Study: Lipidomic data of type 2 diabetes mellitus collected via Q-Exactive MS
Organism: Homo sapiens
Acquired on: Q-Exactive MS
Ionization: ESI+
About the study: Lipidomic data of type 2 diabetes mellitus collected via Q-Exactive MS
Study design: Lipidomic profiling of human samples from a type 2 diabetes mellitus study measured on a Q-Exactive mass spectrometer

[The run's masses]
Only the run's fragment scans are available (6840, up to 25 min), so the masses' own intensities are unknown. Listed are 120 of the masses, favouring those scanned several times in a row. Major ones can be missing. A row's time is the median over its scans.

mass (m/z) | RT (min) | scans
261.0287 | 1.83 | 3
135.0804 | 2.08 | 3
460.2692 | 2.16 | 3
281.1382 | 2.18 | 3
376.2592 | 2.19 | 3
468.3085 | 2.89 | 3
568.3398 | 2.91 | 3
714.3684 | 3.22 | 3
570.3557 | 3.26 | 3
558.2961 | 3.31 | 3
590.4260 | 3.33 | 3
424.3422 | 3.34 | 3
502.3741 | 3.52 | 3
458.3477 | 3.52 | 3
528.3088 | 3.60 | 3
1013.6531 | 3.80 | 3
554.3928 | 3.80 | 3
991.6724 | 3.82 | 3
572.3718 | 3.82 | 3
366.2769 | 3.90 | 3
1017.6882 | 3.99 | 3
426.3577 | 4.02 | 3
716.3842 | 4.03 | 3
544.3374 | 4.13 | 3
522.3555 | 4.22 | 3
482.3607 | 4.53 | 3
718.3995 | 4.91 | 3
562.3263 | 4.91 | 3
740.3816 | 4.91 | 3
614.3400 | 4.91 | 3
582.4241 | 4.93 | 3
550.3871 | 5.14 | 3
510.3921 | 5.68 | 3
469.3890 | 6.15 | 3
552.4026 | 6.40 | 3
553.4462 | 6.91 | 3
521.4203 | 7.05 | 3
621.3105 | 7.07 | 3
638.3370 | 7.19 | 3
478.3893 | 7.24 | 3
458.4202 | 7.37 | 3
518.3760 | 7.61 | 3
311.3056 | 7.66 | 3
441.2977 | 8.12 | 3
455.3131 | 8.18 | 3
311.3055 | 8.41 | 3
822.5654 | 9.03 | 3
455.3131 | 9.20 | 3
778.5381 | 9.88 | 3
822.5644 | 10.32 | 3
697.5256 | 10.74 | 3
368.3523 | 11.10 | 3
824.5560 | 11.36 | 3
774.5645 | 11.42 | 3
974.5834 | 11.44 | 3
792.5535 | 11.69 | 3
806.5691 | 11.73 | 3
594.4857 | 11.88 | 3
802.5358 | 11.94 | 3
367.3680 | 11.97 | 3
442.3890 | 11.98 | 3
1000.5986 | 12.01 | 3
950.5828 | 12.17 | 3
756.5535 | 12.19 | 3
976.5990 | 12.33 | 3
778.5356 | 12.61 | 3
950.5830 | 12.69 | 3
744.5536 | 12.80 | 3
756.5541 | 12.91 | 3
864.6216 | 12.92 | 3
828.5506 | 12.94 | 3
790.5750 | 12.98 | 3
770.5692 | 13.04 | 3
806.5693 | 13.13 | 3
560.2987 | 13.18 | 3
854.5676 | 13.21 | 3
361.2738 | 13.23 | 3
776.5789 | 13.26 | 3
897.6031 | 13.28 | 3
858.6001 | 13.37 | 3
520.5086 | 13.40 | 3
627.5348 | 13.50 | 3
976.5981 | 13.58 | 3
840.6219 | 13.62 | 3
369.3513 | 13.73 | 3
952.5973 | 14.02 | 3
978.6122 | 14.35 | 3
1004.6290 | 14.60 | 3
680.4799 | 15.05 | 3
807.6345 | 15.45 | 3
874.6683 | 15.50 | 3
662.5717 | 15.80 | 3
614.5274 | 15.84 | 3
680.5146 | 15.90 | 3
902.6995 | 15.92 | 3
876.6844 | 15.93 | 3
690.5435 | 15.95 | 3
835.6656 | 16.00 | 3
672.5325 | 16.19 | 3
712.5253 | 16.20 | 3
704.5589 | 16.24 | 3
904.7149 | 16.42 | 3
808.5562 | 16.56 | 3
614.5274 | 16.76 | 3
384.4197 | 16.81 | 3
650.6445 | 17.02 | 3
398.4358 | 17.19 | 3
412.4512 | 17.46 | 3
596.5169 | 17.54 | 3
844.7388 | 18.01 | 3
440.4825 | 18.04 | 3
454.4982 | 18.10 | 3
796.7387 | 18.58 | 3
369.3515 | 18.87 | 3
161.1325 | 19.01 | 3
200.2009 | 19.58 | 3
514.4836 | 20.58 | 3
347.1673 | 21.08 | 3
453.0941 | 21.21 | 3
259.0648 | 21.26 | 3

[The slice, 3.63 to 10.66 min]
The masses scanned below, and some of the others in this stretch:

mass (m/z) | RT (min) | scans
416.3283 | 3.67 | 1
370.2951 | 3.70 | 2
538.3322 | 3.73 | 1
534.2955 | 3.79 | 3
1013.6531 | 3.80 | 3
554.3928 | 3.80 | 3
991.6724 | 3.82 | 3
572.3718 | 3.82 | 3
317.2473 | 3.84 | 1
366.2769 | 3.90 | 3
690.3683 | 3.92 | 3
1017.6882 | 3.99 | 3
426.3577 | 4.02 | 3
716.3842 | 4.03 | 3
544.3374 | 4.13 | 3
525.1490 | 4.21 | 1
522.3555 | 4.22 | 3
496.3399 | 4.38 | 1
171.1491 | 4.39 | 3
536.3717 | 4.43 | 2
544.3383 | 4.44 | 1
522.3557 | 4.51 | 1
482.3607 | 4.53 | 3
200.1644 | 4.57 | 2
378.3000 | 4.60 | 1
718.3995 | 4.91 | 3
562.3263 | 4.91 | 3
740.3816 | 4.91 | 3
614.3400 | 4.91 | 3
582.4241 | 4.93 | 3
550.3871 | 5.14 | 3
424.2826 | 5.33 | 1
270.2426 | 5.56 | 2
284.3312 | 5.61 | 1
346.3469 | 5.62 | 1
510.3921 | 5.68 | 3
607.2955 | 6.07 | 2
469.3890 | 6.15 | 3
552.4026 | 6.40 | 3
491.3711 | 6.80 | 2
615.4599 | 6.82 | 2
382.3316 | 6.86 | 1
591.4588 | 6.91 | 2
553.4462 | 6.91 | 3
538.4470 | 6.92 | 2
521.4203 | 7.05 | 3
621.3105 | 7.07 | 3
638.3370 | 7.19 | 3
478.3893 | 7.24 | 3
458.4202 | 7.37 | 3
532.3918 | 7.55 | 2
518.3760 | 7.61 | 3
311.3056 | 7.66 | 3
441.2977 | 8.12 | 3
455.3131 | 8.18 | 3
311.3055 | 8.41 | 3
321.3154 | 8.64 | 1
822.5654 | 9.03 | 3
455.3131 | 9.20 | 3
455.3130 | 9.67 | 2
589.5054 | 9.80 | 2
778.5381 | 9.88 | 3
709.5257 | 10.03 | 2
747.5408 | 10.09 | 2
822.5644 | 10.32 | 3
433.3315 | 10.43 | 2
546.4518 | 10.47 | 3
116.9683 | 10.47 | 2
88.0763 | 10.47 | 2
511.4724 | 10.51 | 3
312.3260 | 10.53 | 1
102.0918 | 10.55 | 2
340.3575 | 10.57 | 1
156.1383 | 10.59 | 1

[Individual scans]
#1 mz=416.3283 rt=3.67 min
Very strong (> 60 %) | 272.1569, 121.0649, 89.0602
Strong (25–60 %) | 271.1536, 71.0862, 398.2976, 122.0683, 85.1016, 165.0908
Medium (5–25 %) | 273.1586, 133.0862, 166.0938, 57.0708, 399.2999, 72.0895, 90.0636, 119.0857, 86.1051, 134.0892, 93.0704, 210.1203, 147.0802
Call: C23H44NO5+; most likely C23H40O5 as [M+NH4]+. No structure assigned. The selected precursor is its M+2 isotope peak. (p = 0.79)

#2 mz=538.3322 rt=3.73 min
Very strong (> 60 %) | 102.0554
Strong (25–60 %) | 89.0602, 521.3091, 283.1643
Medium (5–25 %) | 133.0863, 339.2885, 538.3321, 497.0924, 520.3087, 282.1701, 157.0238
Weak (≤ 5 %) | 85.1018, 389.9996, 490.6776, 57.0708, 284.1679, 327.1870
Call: Fragments with one fitting formula: 133.0863 C6H13O3+, 102.0554 C4H8NO2+, 89.0602 C4H9O2+. Formula: undetermined. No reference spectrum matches.

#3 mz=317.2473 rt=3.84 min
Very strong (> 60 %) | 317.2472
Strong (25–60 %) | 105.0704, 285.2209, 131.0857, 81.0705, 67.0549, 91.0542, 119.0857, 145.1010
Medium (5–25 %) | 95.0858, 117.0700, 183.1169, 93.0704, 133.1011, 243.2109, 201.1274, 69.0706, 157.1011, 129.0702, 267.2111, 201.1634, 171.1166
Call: Ion formula C21H33O2+; adduct and structure open. (p = 1.00).
Peak formulas, by exact mass: m/z 317.2472 C21H33O2+ precursor; m/z 267.2111 C20H27+; m/z 243.2109 C18H27+ loss of C3H6O2; m/z 201.1274 C14H17O+; m/z 171.1166 C13H15+; m/z 157.1011 C12H13+; m/z 145.1010 C11H13+; m/z 133.1011 C10H13+; m/z 131.0857 C10H11+; m/z 129.0702 C10H9+; m/z 119.0857 C9H11+; m/z 117.0700 C9H9+; m/z 105.0704 C8H9+; m/z 95.0858 C7H11+; m/z 93.0704 C7H9+; m/z 91.0542 C7H7+; m/z 81.0705 C6H9+; m/z 69.0706 C5H9+; m/z 67.0549 C5H7+

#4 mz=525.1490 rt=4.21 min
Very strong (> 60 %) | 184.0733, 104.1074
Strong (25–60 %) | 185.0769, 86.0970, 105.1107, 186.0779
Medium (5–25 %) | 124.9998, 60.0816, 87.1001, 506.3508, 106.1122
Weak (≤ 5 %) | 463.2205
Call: Fragments with one fitting formula: 104.1074 C5H14NO+, 86.0970 C5H12N+. Formula: undetermined. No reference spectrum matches.

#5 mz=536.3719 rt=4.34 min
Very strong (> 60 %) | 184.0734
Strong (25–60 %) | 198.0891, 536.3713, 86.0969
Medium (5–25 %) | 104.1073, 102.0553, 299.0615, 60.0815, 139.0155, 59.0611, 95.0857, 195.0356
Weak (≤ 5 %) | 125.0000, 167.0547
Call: Level 3: LPC 19:1 | C27H54NO7P | [M+H]+.
Peak formulas, by exact mass: m/z 536.3713 C27H55NO7P+ precursor; m/z 198.0891 C6H17NO4P+; m/z 184.0734 C5H15NO4P+; m/z 139.0155 C3H8O4P+; m/z 125.0000 C2H6O4P+; m/z 104.1073 C5H14NO+; m/z 102.0553 C4H8NO2+; m/z 95.0857 C7H11+; m/z 86.0969 C5H12N+; m/z 60.0815 C3H10N+

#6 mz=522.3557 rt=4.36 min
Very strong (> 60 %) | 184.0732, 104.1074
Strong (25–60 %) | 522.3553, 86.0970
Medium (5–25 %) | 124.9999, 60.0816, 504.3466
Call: lysophosphatidylcholine; LPC 18:1; C26H52NO7P; [M+H]+.
Peak formulas, by exact mass: m/z 522.3553 C26H53NO7P+ precursor; m/z 504.3466 C26H51NO6P+ loss of H2O; m/z 184.0732 C5H15NO4P+; m/z 124.9999 C2H6O4P+; m/z 104.1074 C5H14NO+; m/z 86.0970 C5H12N+; m/z 60.0816 C3H10N+

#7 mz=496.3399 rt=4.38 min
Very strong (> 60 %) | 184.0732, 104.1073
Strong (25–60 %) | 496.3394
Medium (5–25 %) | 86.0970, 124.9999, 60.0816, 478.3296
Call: Fragments are those of a lysophosphatidylcholine. Mass fits LPC 16:0, C24H50NO7P, as [M+H]+.
Peak formulas, by exact mass: m/z 496.3394 C24H51NO7P+ precursor; m/z 478.3296 C24H49NO6P+ loss of H2O; m/z 184.0732 C5H15NO4P+; m/z 124.9999 C2H6O4P+; m/z 104.1073 C5H14NO+; m/z 86.0970 C5H12N+; m/z 60.0816 C3H10N+

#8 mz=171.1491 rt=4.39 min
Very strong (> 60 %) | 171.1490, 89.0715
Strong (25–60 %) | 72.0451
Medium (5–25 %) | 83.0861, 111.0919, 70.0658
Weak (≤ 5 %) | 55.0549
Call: C9H19N2O+; most likely C9H18N2O as [M+H]+. No structure assigned. (p = 0.92).
Ranked candidates for C9H18N2O [M+H]+: 3-Cyclohexyl-1,1-dimethylurea, CN(C)C(=O)NC1CCCCC1 (0.28); something else (0.72)
Peak formulas, by exact mass: m/z 171.1490 C9H19N2O+ precursor; m/z 111.0919 C6H11N2+ loss of C3H8O; m/z 89.0715 C3H9N2O+ loss of C6H10; m/z 83.0861 C6H11+ loss of C3H8N2O; m/z 72.0451 C3H6NO+ loss of C6H13N; m/z 70.0658 C4H8N+; m/z 55.0549 C4H7+

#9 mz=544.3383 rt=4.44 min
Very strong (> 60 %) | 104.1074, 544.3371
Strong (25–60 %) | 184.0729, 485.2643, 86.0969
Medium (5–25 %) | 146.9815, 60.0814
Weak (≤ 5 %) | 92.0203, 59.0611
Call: C26H52NNaO7P+; most likely C26H52NO7P as [M+Na]+. No structure assigned. (p = 0.97). Class: Glycerophospholipids.
Peak formulas, by exact mass: m/z 544.3371 C26H52NNaO7P+ precursor; m/z 485.2643 C23H43NaO7P+ loss of C3H9N; m/z 146.9815 C2H5NaO4P+; m/z 104.1074 C5H14NO+; m/z 86.0969 C5H12N+; m/z 60.0814 C3H10N+

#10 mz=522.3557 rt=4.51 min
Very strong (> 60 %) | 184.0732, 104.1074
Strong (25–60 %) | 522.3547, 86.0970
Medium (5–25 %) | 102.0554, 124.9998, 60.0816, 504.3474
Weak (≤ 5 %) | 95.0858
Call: Elutes with scan 9, and together they fit one molecule, C26H52NO7P, as [M+Na]+ there and [M+H]+ here. Level 3: LPC 18:1 | C26H52NO7P | [M+H]+. The chain is known only by its carbons and double bonds.
Peak formulas, by exact mass: m/z 522.3547 C26H53NO7P+ precursor; m/z 504.3474 C26H51NO6P+ loss of H2O; m/z 184.0732 C5H15NO4P+; m/z 124.9998 C2H6O4P+; m/z 104.1074 C5H14NO+; m/z 102.0554 C4H8NO2+; m/z 95.0858 C7H11+; m/z 86.0970 C5H12N+; m/z 60.0816 C3H10N+

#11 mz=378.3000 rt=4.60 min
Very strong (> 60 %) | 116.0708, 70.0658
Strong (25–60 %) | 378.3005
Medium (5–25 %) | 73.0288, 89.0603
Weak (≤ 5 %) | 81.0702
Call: Ion formula C23H40NO3+; adduct and structure open. (p = 1.00). Class: Carboxylic acids and derivatives.
Peak formulas, by exact mass: m/z 378.3005 C23H40NO3+ precursor; m/z 116.0708 C5H10NO2+; m/z 81.0702 C6H9+; m/z 73.0288 C3H5O2+; m/z 70.0658 C4H8N+

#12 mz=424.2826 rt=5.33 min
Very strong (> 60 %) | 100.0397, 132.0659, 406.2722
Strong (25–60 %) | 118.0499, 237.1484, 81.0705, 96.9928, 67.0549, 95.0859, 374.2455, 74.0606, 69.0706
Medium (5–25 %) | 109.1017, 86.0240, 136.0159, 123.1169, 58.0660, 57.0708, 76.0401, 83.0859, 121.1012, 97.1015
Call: Ion C20H43NO6P+; neutral C20H42NO6P, RDBE 1; structure open.
Peak formulas, by exact mass: m/z 406.2722 C20H41NO5P+ loss of H2O; m/z 136.0159 C3H7NO3P+; m/z 132.0659 C5H10NO3+; m/z 123.1169 C9H15+; m/z 121.1012 C9H13+; m/z 118.0499 C4H8NO3+; m/z 109.1017 C8H13+; m/z 100.0397 C4H6NO2+; m/z 97.1015 C7H13+; m/z 96.9928 C4HO3+; m/z 95.0859 C7H11+; m/z 86.0240 C3H4NO2+; m/z 83.0859 C6H11+; m/z 81.0705 C6H9+; m/z 76.0401 C2H6NO2+; m/z 74.0606 C3H8NO+; m/z 69.0706 C5H9+; m/z 67.0549 C5H7+; m/z 58.0660 C3H8N+; m/z 57.0708 C4H9+

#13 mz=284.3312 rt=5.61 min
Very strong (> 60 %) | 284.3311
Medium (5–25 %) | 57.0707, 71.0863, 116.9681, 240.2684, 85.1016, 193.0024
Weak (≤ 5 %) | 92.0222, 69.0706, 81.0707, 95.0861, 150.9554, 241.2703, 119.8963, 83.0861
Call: Ion formula C19H42N+; adduct and structure open. (p = 1.00).
Peak formulas, by exact mass: m/z 284.3311 C19H42N+ precursor; m/z 85.1016 C6H13+; m/z 83.0861 C6H11+; m/z 71.0863 C5H11+; m/z 69.0706 C5H9+; m/z 57.0707 C4H9+

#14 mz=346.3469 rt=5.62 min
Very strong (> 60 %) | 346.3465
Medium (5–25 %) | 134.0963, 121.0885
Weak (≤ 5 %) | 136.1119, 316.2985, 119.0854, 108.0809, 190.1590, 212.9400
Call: Ion formula C24H44N+; adduct and structure open. (p = 0.99).
Peak formulas, by exact mass: m/z 346.3465 C24H44N+ precursor; m/z 190.1590 C13H20N+; m/z 136.1119 C9H14N+; m/z 134.0963 C9H12N+; m/z 121.0885 C8H11N+•; m/z 119.0854 C9H11+; m/z 108.0809 C7H10N+

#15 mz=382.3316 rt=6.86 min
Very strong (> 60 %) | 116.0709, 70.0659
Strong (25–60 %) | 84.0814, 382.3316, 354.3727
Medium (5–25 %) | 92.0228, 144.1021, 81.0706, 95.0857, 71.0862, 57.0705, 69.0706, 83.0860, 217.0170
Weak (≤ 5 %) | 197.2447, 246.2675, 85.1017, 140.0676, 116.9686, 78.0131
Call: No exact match. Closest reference: 3-hydroxyhexadecanoyl proline, CCCCCCCCCCCCCC(O)CC(=O)N1CCCC1C(=O)O ([M+H-H2O]+ 352.2846), shifted by +30.0470 (+C2H6). Ion formula C23H44NO3+. Treat the relationship as a lead only.
Peak formulas, by exact mass: m/z 382.3316 C23H44NO3+ precursor; m/z 144.1021 C7H14NO2+; m/z 116.0709 C5H10NO2+; m/z 95.0857 C7H11+; m/z 85.1017 C6H13+; m/z 83.0860 C6H11+; m/z 81.0706 C6H9+; m/z 71.0862 C5H11+; m/z 70.0659 C4H8N+; m/z 69.0706 C5H9+; m/z 57.0705 C4H9+

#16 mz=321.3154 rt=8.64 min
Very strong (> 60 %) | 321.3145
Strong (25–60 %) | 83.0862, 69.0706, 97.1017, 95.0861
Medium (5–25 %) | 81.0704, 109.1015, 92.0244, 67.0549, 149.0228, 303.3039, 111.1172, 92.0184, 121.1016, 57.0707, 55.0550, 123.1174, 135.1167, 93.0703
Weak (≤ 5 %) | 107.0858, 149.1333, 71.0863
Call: C22H41O+; most likely C22H42O2 as [M+H-H2O]+. No structure assigned. (p = 0.83). Class: Fatty Acyls.
Peak formulas, by exact mass: m/z 321.3145 C22H41O+ precursor; m/z 149.1333 C11H17+; m/z 135.1167 C10H15+; m/z 123.1174 C9H15+; m/z 121.1016 C9H13+; m/z 111.1172 C8H15+; m/z 109.1015 C8H13+; m/z 107.0858 C8H11+; m/z 97.1017 C7H13+; m/z 95.0861 C7H11+; m/z 93.0703 C7H9+; m/z 83.0862 C6H11+; m/z 81.0704 C6H9+; m/z 71.0863 C5H11+; m/z 69.0706 C5H9+; m/z 67.0549 C5H7+; m/z 57.0707 C4H9+; m/z 55.0550 C4H7+

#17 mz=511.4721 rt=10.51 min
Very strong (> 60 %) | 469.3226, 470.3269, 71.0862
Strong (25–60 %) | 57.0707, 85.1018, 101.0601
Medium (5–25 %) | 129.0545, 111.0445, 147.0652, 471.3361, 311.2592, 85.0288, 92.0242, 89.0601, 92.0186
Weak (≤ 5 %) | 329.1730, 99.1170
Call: Ion formula C32H63O4+; adduct and structure open. (p = 0.99). Class: Fatty Acyls.
Peak formulas, by exact mass: m/z 311.2592 C19H35O3+; m/z 147.0652 C6H11O4+; m/z 129.0545 C6H9O3+; m/z 111.0445 C6H7O2+; m/z 101.0601 C5H9O2+; m/z 99.1170 C7H15+; m/z 85.1018 C6H13+; m/z 85.0288 C4H5O2+; m/z 71.0862 C5H11+; m/z 57.0707 C4H9+

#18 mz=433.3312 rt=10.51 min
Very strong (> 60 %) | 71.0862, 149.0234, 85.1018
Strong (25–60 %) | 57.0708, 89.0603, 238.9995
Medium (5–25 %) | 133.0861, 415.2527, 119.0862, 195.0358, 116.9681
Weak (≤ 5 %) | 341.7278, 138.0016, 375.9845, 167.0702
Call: C27H45O4+; most likely C27H44O4 as [M+H]+. No structure assigned. (p = 0.88). Class: Benzene and substituted derivatives.
Ranked candidates for C27H44O4 [M+H]+: CC(C)CCCCCCCOC(=O)c1ccccc1C(=O)OCCCCCCC(C)C (0.14); 2-O-decyl 1-O-nonyl benzene-1,2-dicarboxylate, CCCCCCCCCCOC(=O)c1ccccc1C(=O)OCCCCCCCCC (0.09); something else (0.77)
Peak formulas, by exact mass: m/z 167.0702 C9H11O3+; m/z 149.0234 C8H5O3+; m/z 119.0862 C9H11+; m/z 85.1018 C6H13+; m/z 71.0862 C5H11+; m/z 57.0708 C4H9+

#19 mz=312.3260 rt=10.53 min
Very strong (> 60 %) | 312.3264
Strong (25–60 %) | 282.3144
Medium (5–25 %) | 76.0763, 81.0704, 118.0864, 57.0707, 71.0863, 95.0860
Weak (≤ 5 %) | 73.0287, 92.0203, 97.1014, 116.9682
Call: Ion formula C20H42NO+; adduct and structure open. This scan alone may not settle the call.

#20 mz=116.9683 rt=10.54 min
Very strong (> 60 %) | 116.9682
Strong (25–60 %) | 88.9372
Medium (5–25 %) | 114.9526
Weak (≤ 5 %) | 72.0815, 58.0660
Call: Reads as inorganic or metal-containing ion. (p = 0.80)

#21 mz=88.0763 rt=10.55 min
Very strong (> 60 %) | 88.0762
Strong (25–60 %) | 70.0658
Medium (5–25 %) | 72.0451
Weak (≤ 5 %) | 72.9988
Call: C4H10NO+; most likely C4H9NO as [M+H]+. No structure assigned. (p = 0.83).
Peak formulas, by exact mass: m/z 88.0762 C4H10NO+ precursor; m/z 72.0451 C3H6NO+ loss of CH4; m/z 70.0658 C4H8N+ loss of H2O

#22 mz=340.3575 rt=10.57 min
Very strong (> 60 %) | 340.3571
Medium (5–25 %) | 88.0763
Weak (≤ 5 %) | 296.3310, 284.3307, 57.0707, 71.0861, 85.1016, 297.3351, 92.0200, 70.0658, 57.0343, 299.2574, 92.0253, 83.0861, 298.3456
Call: C22H46NO+; most likely C22H45NO as [M+H]+. No structure assigned. (p = 0.72).
Ranked candidates for C22H45NO [M+H]+: N-methyl-N-octadecylpropanamide, CCCCCCCCCCCCCCCCCCN(C)C(=O)CC (0.10); 4-octadecylmorpholine, CCCCCCCCCCCCCCCCCCN1CCOCC1 (0.04); something else (0.86)
Peak formulas, by exact mass: m/z 340.3571 C22H46NO+ precursor; m/z 88.0763 C4H10NO+; m/z 85.1016 C6H13+; m/z 83.0861 C6H11+; m/z 71.0861 C5H11+; m/z 70.0658 C4H8N+; m/z 57.0707 C4H9+; m/z 57.0343 C3H5O+

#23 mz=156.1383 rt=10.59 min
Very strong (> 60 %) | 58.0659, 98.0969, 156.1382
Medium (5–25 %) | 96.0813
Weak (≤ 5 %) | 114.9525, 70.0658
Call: Tentatively Triacetonamine, CC1(C)CC(=O)CC(C)(C)N1 (C9H17NO, [M+H]+). (p = 0.66).
Ranked candidates for C9H17NO [M+H]+: Triacetonamine, CC1(C)CC(=O)CC(C)(C)N1 (0.66); something else (0.34)
Peak formulas, by exact mass: m/z 156.1382 C9H18NO+ precursor; m/z 98.0969 C6H12N+ loss of C3H6O; m/z 96.0813 C6H10N+ loss of C3H8O; m/z 70.0658 C4H8N+ loss of C5H10O; m/z 58.0659 C3H8N+ loss of C6H10O

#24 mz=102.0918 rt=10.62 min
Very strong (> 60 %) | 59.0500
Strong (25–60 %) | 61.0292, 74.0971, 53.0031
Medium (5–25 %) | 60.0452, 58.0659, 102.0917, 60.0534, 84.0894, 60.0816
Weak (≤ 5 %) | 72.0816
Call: Tentative composition C5H12NO+. Possibly formed in the source. (p = 0.90).
Peak formulas, by exact mass: m/z 102.0917 C5H12NO+ precursor; m/z 74.0971 C4H12N+ loss of CO; m/z 72.0816 C4H10N+ loss of CH2O; m/z 60.0816 C3H10N+ loss of C2H2O; m/z 60.0452 C2H6NO+ loss of C3H6; m/z 59.0500 C3H7O+ loss of C2H5N; m/z 58.0659 C3H8N+ loss of C2H4O

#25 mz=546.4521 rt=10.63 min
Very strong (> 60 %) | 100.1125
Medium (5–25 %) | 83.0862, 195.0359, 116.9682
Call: Ranked ion formulas (unconfirmed): C34H60NO4+ 0.82. Assuming C34H60NO4+: assigned product ions: 100.1125 C6H14N+, 83.0862 C6H11+. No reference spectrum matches.

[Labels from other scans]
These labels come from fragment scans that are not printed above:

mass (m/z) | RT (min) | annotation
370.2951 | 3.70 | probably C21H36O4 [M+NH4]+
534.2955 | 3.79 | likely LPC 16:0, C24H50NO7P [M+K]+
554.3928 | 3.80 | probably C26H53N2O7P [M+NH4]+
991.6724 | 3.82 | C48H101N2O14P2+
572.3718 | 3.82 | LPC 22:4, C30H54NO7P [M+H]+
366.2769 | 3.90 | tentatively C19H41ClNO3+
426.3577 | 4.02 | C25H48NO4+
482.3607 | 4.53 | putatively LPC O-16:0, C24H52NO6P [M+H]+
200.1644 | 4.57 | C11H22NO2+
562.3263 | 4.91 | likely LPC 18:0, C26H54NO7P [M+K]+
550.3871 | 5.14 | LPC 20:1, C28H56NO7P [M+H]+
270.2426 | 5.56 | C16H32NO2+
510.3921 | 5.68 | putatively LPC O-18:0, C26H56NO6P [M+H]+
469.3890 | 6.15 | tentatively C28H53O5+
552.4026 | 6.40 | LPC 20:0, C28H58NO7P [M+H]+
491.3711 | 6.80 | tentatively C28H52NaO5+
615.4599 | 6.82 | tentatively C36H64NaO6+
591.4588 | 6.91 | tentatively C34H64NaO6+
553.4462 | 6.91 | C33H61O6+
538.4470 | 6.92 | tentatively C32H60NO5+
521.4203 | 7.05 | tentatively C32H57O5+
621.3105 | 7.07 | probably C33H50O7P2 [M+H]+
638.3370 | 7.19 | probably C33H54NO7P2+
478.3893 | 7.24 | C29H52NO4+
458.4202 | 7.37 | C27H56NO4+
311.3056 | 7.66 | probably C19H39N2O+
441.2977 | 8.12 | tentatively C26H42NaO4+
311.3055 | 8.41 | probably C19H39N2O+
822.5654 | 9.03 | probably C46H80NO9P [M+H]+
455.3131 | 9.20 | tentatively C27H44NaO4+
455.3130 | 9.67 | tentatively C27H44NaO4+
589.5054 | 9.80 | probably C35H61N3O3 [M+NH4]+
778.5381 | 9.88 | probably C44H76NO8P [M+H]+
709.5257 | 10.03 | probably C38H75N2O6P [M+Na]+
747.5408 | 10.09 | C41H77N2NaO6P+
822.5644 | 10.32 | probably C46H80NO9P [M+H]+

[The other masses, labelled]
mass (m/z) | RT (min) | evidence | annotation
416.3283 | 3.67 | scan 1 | perhaps an isotope peak of C23H44NO5+
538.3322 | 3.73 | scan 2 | unknown
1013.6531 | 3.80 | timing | probably [2M+Na]+ of the molecule that gives 534.2955 (likely LPC 16:0)
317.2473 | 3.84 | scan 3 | C21H33O2+
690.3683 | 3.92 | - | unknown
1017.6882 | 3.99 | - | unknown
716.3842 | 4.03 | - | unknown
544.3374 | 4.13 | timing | probably [M+Na]+ of the molecule that gives 522.3555 (LPC 18:1)
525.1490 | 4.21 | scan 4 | unknown
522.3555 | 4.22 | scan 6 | LPC 18:1, C26H52NO7P [M+H]+
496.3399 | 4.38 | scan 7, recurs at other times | LPC 16:0, C24H50NO7P [M+H]+ (perhaps background, or a peak's tail)
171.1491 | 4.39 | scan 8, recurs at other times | probably C9H18N2O [M+H]+ (perhaps background, or a peak's tail)
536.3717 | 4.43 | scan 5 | LPC 19:1, C27H54NO7P [M+H]+
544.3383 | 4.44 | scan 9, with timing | probably [M+Na]+ of the molecule that gives 522.3557 (LPC 18:1)
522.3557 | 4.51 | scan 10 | LPC 18:1, C26H52NO7P [M+H]+
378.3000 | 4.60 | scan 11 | C23H40NO3+
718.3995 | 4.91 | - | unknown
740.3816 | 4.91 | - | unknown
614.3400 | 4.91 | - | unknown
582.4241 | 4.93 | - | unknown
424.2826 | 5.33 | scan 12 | C20H43NO6P+
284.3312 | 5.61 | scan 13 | C19H42N+
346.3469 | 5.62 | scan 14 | C24H44N+
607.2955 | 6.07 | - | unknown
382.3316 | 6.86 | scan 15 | C23H44NO3+
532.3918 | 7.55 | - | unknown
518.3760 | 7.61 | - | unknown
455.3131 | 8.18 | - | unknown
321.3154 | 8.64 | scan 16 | probably C22H42O2 [M+H-H2O]+
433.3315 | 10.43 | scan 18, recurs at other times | probably C27H44O4 [M+H]+ (perhaps background, or a peak's tail)
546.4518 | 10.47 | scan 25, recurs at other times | unknown (perhaps background, or a peak's tail)
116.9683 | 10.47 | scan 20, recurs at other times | probably an inorganic or metal-containing ion (perhaps background, or a peak's tail)
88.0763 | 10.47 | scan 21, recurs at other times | probably C4H9NO [M+H]+ (perhaps background, or a peak's tail)
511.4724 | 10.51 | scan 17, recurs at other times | C32H63O4+ (perhaps background, or a peak's tail)
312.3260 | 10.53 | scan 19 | probably C20H42NO+
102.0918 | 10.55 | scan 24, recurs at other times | tentatively C5H12NO+ (perhaps background, or a peak's tail)
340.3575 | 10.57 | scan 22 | probably C22H45NO [M+H]+
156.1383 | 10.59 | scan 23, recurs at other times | tentatively Triacetonamine, C9H17NO [M+H]+, usually a lab contaminant (perhaps background, or a peak's tail)

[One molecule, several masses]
- At 3.79 min, 2 masses probably come from one molecule, likely LPC 16:0 (C24H50NO7P): 534.2955 [M+K]+ and 1013.6531 [2M+Na]+.
- At 4.22 min, 2 masses probably come from one molecule, LPC 18:1 (C26H52NO7P): 522.3555 [M+H]+ and 544.3374 [M+Na]+.
- At 4.51 min, 2 masses probably come from one molecule, LPC 18:1 (C26H52NO7P): 522.3557 [M+H]+ and 544.3383 [M+Na]+.